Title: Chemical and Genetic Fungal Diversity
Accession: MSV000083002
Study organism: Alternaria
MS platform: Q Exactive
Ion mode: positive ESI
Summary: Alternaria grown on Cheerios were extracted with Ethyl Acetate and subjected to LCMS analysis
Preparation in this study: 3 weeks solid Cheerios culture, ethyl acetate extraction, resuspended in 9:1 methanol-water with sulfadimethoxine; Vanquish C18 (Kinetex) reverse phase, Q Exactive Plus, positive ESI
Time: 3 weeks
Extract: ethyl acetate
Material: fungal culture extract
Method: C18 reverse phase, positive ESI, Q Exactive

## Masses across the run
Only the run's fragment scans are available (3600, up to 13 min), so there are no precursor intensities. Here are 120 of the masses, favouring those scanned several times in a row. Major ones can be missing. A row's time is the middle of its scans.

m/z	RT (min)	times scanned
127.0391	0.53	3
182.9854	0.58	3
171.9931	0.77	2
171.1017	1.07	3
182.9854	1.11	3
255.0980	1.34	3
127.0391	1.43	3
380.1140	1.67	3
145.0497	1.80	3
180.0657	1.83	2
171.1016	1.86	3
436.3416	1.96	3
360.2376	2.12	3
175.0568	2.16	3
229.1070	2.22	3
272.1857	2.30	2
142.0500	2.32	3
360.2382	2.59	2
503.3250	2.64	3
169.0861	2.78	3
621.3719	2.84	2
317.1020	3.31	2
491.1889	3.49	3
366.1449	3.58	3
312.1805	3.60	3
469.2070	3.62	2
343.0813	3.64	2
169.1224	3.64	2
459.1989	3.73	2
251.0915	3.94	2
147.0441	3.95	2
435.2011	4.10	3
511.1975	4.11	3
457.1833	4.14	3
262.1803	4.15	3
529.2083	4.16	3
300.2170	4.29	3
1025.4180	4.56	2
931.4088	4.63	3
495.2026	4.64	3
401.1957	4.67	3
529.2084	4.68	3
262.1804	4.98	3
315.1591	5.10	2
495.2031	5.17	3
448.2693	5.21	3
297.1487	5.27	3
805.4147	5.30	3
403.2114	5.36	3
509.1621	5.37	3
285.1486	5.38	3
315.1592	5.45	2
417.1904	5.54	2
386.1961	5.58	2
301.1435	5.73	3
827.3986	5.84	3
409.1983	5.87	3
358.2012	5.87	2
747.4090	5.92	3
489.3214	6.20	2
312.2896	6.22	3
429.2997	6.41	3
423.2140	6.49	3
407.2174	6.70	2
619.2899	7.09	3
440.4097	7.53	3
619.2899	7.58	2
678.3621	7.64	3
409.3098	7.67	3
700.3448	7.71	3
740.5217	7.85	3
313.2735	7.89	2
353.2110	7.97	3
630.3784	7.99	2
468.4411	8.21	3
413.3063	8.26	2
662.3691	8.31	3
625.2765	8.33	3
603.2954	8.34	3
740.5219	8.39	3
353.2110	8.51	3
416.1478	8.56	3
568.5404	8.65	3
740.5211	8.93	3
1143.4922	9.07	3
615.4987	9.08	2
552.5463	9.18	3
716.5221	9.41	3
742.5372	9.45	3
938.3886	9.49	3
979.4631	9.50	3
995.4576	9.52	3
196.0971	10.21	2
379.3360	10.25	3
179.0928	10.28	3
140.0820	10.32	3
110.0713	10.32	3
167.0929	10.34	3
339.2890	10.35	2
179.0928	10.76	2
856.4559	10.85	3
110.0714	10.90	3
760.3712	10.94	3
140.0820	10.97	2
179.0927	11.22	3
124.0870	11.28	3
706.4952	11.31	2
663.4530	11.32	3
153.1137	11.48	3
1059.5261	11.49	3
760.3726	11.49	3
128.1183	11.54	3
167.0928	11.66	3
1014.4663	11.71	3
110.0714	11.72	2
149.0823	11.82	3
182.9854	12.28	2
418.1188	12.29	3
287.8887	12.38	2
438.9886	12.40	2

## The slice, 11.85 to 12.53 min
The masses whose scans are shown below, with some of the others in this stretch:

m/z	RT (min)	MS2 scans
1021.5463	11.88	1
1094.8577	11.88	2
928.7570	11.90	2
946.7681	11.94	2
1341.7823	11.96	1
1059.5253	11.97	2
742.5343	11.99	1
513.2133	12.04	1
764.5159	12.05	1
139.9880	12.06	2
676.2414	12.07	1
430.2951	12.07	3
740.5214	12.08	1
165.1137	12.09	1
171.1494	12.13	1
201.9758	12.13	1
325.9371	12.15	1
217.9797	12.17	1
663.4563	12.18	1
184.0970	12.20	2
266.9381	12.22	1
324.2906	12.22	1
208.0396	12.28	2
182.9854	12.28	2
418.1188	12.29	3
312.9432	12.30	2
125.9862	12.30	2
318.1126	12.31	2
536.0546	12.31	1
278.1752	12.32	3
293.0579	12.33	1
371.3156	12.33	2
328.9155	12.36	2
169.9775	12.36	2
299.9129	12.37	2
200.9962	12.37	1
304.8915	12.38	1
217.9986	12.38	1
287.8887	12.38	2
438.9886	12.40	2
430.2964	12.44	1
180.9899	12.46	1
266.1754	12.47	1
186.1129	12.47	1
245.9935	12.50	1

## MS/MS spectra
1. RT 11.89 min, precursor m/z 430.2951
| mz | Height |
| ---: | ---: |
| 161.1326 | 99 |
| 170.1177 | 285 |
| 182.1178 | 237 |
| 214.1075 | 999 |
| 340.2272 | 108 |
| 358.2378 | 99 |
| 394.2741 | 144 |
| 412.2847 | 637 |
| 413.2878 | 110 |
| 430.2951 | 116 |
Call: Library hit: CCC(C)c1c(O)c(C(=O)C2C3C(C)CC(C)CC3C=CC2C2(C)OC2C)c(O)n1C; C26H39NO4; [M+H]+.
Peaks:
- 161.1326 C12H17+
- 170.1177 C9H16NO2+
- 182.1178 C10H16NO2+
- 214.1075 C10H16NO4+
- 340.2272 C22H30NO2+ (loss of C4H10O2)
- 358.2378 C22H32NO3+ (loss of C4H8O)
- 394.2741 C26H36NO2+ (loss of 2 H2O)
- 412.2847 C26H38NO3+ (loss of H2O)
- 430.2951 C26H40NO4+ precursor

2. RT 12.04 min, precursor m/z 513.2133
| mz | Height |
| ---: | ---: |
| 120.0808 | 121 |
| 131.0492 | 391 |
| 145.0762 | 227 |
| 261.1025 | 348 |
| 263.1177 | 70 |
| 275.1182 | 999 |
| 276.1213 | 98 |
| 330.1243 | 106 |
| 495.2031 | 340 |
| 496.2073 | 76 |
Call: Likely formula C29H28N4O5 ([M+H]+, ion C29H29N4O5+). (p = 0.99). Class: Carboxylic acids and derivatives.
Peaks:
- 120.0808 C8H10N+
- 131.0492 C9H7O+
- 145.0762 C9H9N2+
- 261.1025 C17H13N2O+
- 263.1177 C17H15N2O+
- 275.1182 C18H15N2O+
- 330.1243 C20H16N3O2+
- 495.2031 C29H27N4O4+ (loss of H2O)

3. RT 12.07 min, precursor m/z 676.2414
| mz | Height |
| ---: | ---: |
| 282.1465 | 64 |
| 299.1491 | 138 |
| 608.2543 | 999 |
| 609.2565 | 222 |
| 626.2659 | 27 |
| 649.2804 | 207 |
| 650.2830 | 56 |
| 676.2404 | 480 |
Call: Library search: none. Formula candidates: C33H42NO12S+, score 0.16.

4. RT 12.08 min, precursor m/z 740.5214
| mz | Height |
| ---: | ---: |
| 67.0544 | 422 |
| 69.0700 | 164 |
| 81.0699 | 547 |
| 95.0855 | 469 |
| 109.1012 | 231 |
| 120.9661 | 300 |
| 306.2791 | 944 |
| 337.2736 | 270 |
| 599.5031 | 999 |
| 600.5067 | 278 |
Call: [M+H]+ of PE 36:4, C41H74NO8P (rule-based lipid annotation).
Peaks:
- 67.0544 C5H7+
- 69.0700 C5H9+
- 81.0699 C6H9+
- 95.0855 C7H11+
- 109.1012 C8H13+
- 306.2791 C20H36NO+
- 337.2736 C21H37O3+
- 599.5031 C39H67O4+

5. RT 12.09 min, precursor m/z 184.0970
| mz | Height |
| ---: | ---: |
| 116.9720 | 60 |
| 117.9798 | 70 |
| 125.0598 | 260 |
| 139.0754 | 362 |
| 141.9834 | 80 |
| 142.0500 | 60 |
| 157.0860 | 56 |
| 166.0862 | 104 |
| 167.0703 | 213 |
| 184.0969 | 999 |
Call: Composition C9H14NO3+; not identified further. (p = 0.99).
Peaks:
- 125.0598 C7H9O2+ (loss of C2H5NO)
- 139.0754 C8H11O2+ (loss of CH3NO)
- 142.0500 C6H8NO3+ (loss of C3H6)
- 157.0860 C8H13O3+ (loss of HCN)
- 166.0862 C9H12NO2+ (loss of H2O)
- 167.0703 C9H11O3+ (loss of NH3)
- 184.0969 C9H14NO3+ precursor
Chance of each structure for C9H13NO3 [M+H]+:
- 3-Aipta, CC(=O)C1=C(O)C(C(C)C)NC1=O: 0.10
- other: 0.90

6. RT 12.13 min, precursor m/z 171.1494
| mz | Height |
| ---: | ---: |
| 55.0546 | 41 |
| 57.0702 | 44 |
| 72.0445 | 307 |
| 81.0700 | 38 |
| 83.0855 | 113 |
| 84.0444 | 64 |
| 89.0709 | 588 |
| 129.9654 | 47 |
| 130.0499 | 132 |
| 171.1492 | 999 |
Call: Likely formula C9H18N2O ([M+H]+, ion C9H19N2O+). (p = 0.93).
Peaks:
- 55.0546 C4H7+
- 57.0702 C4H9+
- 72.0445 C3H6NO+ (loss of C6H13N)
- 81.0700 C6H9+ (loss of C3H10N2O)
- 83.0855 C6H11+ (loss of C3H8N2O)
- 84.0444 C4H6NO+ (loss of C5H13N)
- 89.0709 C3H9N2O+ (loss of C6H10)
- 171.1492 C9H19N2O+ precursor
Chance of each structure for C9H18N2O [M+H]+:
- 3-Cyclohexyl-1,1-dimethylurea, CN(C)C(=O)NC1CCCCC1: 0.14
- other: 0.86

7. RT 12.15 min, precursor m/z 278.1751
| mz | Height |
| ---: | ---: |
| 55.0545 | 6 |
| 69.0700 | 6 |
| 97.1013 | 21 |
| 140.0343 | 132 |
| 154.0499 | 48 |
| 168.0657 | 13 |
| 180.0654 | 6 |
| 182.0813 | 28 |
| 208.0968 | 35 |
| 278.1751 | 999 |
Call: Level 3: C16H23NO3 | [M+H]+ | 2-hydroxy-6,6a,8,10-tetramethyl-6,7,8,9,10,10a-hexahydroisochromeno[4,3-c]pyridin-1-one or isomer | CC1CC(C)C2c3c(ccn(O)c3=O)OC(C)C2(C)C1. Compound class: Organoheterocyclic compounds / Benzopyrans.
Peaks:
- 140.0343 C6H6NO3+
- 154.0499 C7H8NO3+
- 168.0657 C8H10NO3+
- 180.0654 C9H10NO3+ (loss of C7H14)
- 182.0813 C9H12NO3+ (loss of C7H12)
- 208.0968 C11H14NO3+ (loss of C5H10)
- 278.1751 C16H24NO3+ precursor

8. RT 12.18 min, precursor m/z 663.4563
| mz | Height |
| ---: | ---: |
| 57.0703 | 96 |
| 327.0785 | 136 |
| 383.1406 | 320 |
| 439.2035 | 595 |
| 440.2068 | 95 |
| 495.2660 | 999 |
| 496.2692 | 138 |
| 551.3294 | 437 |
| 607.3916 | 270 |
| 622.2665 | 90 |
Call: C42H63O4P, seen as [M+H]+. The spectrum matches Tris(2,4-di-tert-butylphenyl)phosphate, c1cc(C(C)(C)C)cc(C(C)(C)C)c1OP(=O)(Oc1ccc(C(C)(C)C)cc1C(C)(C)C)Oc1ccc(C(C)(C)C)cc1C(C)(C)C (MSI level 2).
Peaks:
- 327.0785 C18H16O4P+
- 383.1406 C22H24O4P+
- 439.2035 C26H32O4P+
- 495.2660 C30H40O4P+
- 551.3294 C34H48O4P+
- 607.3916 C38H56O4P+ (loss of C4H8)

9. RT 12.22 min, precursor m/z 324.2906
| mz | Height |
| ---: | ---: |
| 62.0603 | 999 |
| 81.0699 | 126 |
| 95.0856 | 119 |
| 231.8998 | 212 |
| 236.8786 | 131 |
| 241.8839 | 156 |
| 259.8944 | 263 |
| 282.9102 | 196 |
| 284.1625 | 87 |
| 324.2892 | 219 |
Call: [M+H]+ of NAE 18:2, C20H37NO2 (rule-based lipid annotation).
Peaks:
- 62.0603 C2H8NO+
- 81.0699 C6H9+
- 95.0856 C7H11+
- 324.2892 C20H38NO2+ precursor

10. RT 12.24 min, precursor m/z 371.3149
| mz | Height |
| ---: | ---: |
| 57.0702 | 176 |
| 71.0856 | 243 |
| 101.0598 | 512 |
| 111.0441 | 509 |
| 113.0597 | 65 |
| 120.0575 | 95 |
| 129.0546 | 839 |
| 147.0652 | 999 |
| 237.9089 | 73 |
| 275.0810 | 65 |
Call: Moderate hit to Di(2-ethylhexyl) adipate, CCCCC(CC)COC(=O)CCCCC(=O)OCC(CC)CCCC; C22H42O4 as [M+H]+. The formula is firmer than the structure.
Peaks:
- 57.0702 C4H9+
- 71.0856 C5H11+
- 101.0598 C5H9O2+
- 111.0441 C6H7O2+
- 129.0546 C6H9O3+
- 147.0652 C6H11O4+

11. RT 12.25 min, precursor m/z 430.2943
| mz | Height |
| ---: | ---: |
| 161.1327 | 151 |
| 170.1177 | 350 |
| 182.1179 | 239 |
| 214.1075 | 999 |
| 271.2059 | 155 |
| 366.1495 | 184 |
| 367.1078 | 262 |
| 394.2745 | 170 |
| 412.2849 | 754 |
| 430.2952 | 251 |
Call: C26H39NO4, [M+H]+: CCC(C)c1c(O)c(C(=O)C2C3C(C)CC(C)CC3C=CC2C2(C)OC2C)c(O)n1C or an isomer (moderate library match).
Peaks:
- 161.1327 C12H17+
- 170.1177 C9H16NO2+
- 182.1179 C10H16NO2+
- 214.1075 C10H16NO4+
- 394.2745 C26H36NO2+ (loss of 2 H2O)
- 412.2849 C26H38NO3+ (loss of H2O)
- 430.2952 C26H40NO4+ precursor

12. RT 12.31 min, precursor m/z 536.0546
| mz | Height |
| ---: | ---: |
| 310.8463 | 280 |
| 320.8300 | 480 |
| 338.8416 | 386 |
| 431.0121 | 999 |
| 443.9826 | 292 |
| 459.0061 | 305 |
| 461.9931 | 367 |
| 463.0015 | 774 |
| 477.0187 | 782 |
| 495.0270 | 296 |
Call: Tentative composition C23H12ClF5N5O3+. (p = 0.57).
Peaks:
- 431.0121 C20H5ClF5N4+
- 459.0061 C21H5ClF5N4O+ (loss of C2H7NO2)
- 463.0015 C20H5ClF5N4O2+ (loss of C3H7NO)
- 495.0270 C21H9ClF5N4O3+ (loss of C2H3N)

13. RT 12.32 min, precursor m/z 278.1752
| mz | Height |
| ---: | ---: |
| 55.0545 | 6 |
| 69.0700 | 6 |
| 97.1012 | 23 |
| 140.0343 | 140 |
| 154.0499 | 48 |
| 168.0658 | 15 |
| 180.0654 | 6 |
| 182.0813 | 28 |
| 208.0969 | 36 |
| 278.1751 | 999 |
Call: Likely formula C16H23NO3 ([M+H]+, ion C16H24NO3+). (p = 0.89).
Peaks:
- 55.0545 C4H7+
- 69.0700 C5H9+
- 97.1012 C7H13+
- 140.0343 C6H6NO3+
- 154.0499 C7H8NO3+
- 168.0658 C8H10NO3+
- 180.0654 C9H10NO3+ (loss of C7H14)
- 182.0813 C9H12NO3+ (loss of C7H12)
- 208.0969 C11H14NO3+ (loss of C5H10)
- 278.1751 C16H24NO3+ precursor
Chance of each structure for C16H23NO3 [M+H]+:
- Cordypyridone B, C=CC1(C)CC(C)CC(C)C1c1c(O)ccn(O)c1=O: 0.33
- CC1CC(C)C2c3c(ccn(O)c3=O)OC(C)C2(C)C1: 0.16
- C=CCC1CC(C)CC(C)C1c1c(O)ccn(O)c1=O: 0.12
- Hypocrellutin A, CC1CC(C)C2c3c(ccn(O)c3=O)OC(C)(C1)C2C: 0.10
- other: 0.29

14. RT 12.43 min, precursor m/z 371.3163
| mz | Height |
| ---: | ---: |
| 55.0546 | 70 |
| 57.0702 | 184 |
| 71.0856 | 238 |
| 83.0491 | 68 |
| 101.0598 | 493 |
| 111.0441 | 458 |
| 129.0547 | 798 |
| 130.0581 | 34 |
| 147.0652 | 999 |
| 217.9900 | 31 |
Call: Level 2: Di(2-ethylhexyl) adipate | C22H42O4 | [M+H]+ | CCCCC(CC)COC(=O)CCCCC(=O)OCC(CC)CCCC.
Peaks:
- 55.0546 C4H7+
- 57.0702 C4H9+
- 71.0856 C5H11+
- 101.0598 C5H9O2+
- 111.0441 C6H7O2+
- 129.0547 C6H9O3+
- 147.0652 C6H11O4+

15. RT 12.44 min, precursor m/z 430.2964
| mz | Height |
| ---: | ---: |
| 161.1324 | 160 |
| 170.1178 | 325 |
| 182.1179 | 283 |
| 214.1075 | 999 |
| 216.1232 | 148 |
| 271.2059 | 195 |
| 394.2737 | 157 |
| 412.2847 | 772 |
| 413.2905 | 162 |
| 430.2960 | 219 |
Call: [M+H]+ of C26H39NO4; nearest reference CCC(C)c1c(O)c(C(=O)C2C3C(C)CC(C)CC3C=CC2C2(C)OC2C)c(O)n1C, or a close isomer.
Peaks:
- 161.1324 C12H17+
- 170.1178 C9H16NO2+
- 182.1179 C10H16NO2+
- 214.1075 C10H16NO4+
- 394.2737 C26H36NO2+ (loss of 2 H2O)
- 412.2847 C26H38NO3+ (loss of H2O)
- 430.2960 C26H40NO4+ precursor

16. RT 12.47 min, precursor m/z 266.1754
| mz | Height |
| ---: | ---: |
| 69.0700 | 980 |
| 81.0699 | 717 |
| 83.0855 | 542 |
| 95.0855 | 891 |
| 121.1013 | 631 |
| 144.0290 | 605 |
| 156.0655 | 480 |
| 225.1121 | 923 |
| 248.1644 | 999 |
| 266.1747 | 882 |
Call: Composition C15H24NO3+; not identified further. (p = 0.97).
Peaks:
- 69.0700 C5H9+
- 81.0699 C6H9+
- 83.0855 C6H11+
- 95.0855 C7H11+
- 121.1013 C9H13+
- 156.0655 C7H10NO3+
- 248.1644 C15H22NO2+ (loss of H2O)
- 266.1747 C15H24NO3+ precursor

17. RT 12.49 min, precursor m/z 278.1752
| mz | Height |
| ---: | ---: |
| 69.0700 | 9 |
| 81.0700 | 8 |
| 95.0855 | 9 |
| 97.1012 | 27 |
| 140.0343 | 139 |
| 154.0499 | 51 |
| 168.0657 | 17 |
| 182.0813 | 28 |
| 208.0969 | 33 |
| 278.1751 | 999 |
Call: Likely formula C16H23NO3 ([M+H]+, ion C16H24NO3+). (p = 0.91).
Peaks:
- 69.0700 C5H9+
- 81.0700 C6H9+
- 95.0855 C7H11+
- 97.1012 C7H13+
- 140.0343 C6H6NO3+
- 154.0499 C7H8NO3+
- 168.0657 C8H10NO3+
- 182.0813 C9H12NO3+ (loss of C7H12)
- 208.0969 C11H14NO3+ (loss of C5H10)
- 278.1751 C16H24NO3+ precursor
Chance of each structure for C16H23NO3 [M+H]+:
- Cordypyridone B, C=CC1(C)CC(C)CC(C)C1c1c(O)ccn(O)c1=O: 0.33
- CC1CC(C)C2c3c(ccn(O)c3=O)OC(C)C2(C)C1: 0.16
- C=CCC1CC(C)CC(C)C1c1c(O)ccn(O)c1=O: 0.12
- Hypocrellutin A, CC1CC(C)C2c3c(ccn(O)c3=O)OC(C)(C1)C2C: 0.10
- other: 0.29

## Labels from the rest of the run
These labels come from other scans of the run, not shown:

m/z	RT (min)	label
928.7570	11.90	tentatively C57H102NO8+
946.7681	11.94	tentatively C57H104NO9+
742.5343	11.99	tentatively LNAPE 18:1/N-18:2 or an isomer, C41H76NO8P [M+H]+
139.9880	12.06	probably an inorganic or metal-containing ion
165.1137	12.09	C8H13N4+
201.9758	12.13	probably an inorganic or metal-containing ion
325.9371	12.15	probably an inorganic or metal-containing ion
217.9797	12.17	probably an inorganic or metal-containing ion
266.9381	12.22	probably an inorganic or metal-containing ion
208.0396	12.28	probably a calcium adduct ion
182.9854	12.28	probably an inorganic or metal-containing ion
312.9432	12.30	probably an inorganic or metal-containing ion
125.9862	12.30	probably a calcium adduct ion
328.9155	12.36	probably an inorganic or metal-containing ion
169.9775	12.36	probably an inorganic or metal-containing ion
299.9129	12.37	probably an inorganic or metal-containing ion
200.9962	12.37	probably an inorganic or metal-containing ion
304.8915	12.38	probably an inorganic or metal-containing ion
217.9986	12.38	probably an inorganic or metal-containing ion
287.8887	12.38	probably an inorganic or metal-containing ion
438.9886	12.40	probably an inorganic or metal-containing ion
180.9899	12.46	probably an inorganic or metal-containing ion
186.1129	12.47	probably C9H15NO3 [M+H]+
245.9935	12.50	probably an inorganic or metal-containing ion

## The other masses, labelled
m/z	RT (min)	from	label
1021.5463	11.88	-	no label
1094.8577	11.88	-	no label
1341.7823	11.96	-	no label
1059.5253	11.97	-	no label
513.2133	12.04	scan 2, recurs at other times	probably C29H28N4O5 [M+H]+ (perhaps background, or a peak's tail)
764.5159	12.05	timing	probably [M+Na]+ of the molecule that gives 742.5343 (tentatively LNAPE 18:1/N-18:2 or an isomer)
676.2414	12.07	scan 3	no label
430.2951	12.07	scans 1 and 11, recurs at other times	putatively CCC(C)c1c(O)c(C(=O)C2C3C(C)CC(C)CC3C=CC2C2(C)OC2C)c(O)n1C, C26H39NO4 [M+H]+ (perhaps background, or a peak's tail)
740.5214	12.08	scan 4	PE 36:4, C41H74NO8P [M+H]+
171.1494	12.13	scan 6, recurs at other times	probably C9H18N2O [M+H]+ (perhaps background, or a peak's tail)
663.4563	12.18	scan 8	putatively Tris(2,4-di-tert-butylphenyl)phosphate, C42H63O4P [M+H]+, usually a lab contaminant
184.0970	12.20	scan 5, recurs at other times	C9H14NO3+ (perhaps background, or a peak's tail)
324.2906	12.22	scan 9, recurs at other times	NAE 18:2, C20H37NO2 [M+H]+ (perhaps background, or a peak's tail)
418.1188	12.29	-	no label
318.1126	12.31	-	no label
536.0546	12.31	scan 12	tentatively C23H12ClF5N5O3+
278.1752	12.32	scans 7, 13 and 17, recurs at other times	tentatively 2-hydroxy-6,6a,8,10-tetramethyl-6,7,8,9,10,10a-hexahydroisochromeno[4,3-c]pyridin-1-one or an isomer, C16H23NO3 [M+H]+ (perhaps background, or a peak's tail)
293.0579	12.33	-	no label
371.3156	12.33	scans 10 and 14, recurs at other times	putatively Di(2-ethylhexyl) adipate, C22H42O4 [M+H]+, usually a lab contaminant (perhaps background, or a peak's tail)
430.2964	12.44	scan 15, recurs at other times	tentatively CCC(C)c1c(O)c(C(=O)C2C3C(C)CC(C)CC3C=CC2C2(C)OC2C)c(O)n1C or an isomer, C26H39NO4 [M+H]+ (perhaps background, or a peak's tail)
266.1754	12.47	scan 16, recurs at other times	C15H24NO3+ (perhaps background, or a peak's tail)

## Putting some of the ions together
- At 11.99 min, 2 masses probably come from one molecule, tentatively LNAPE 18:1/N-18:2 or an isomer (C41H76NO8P): 742.5343 [M+H]+ and 764.5159 [M+Na]+.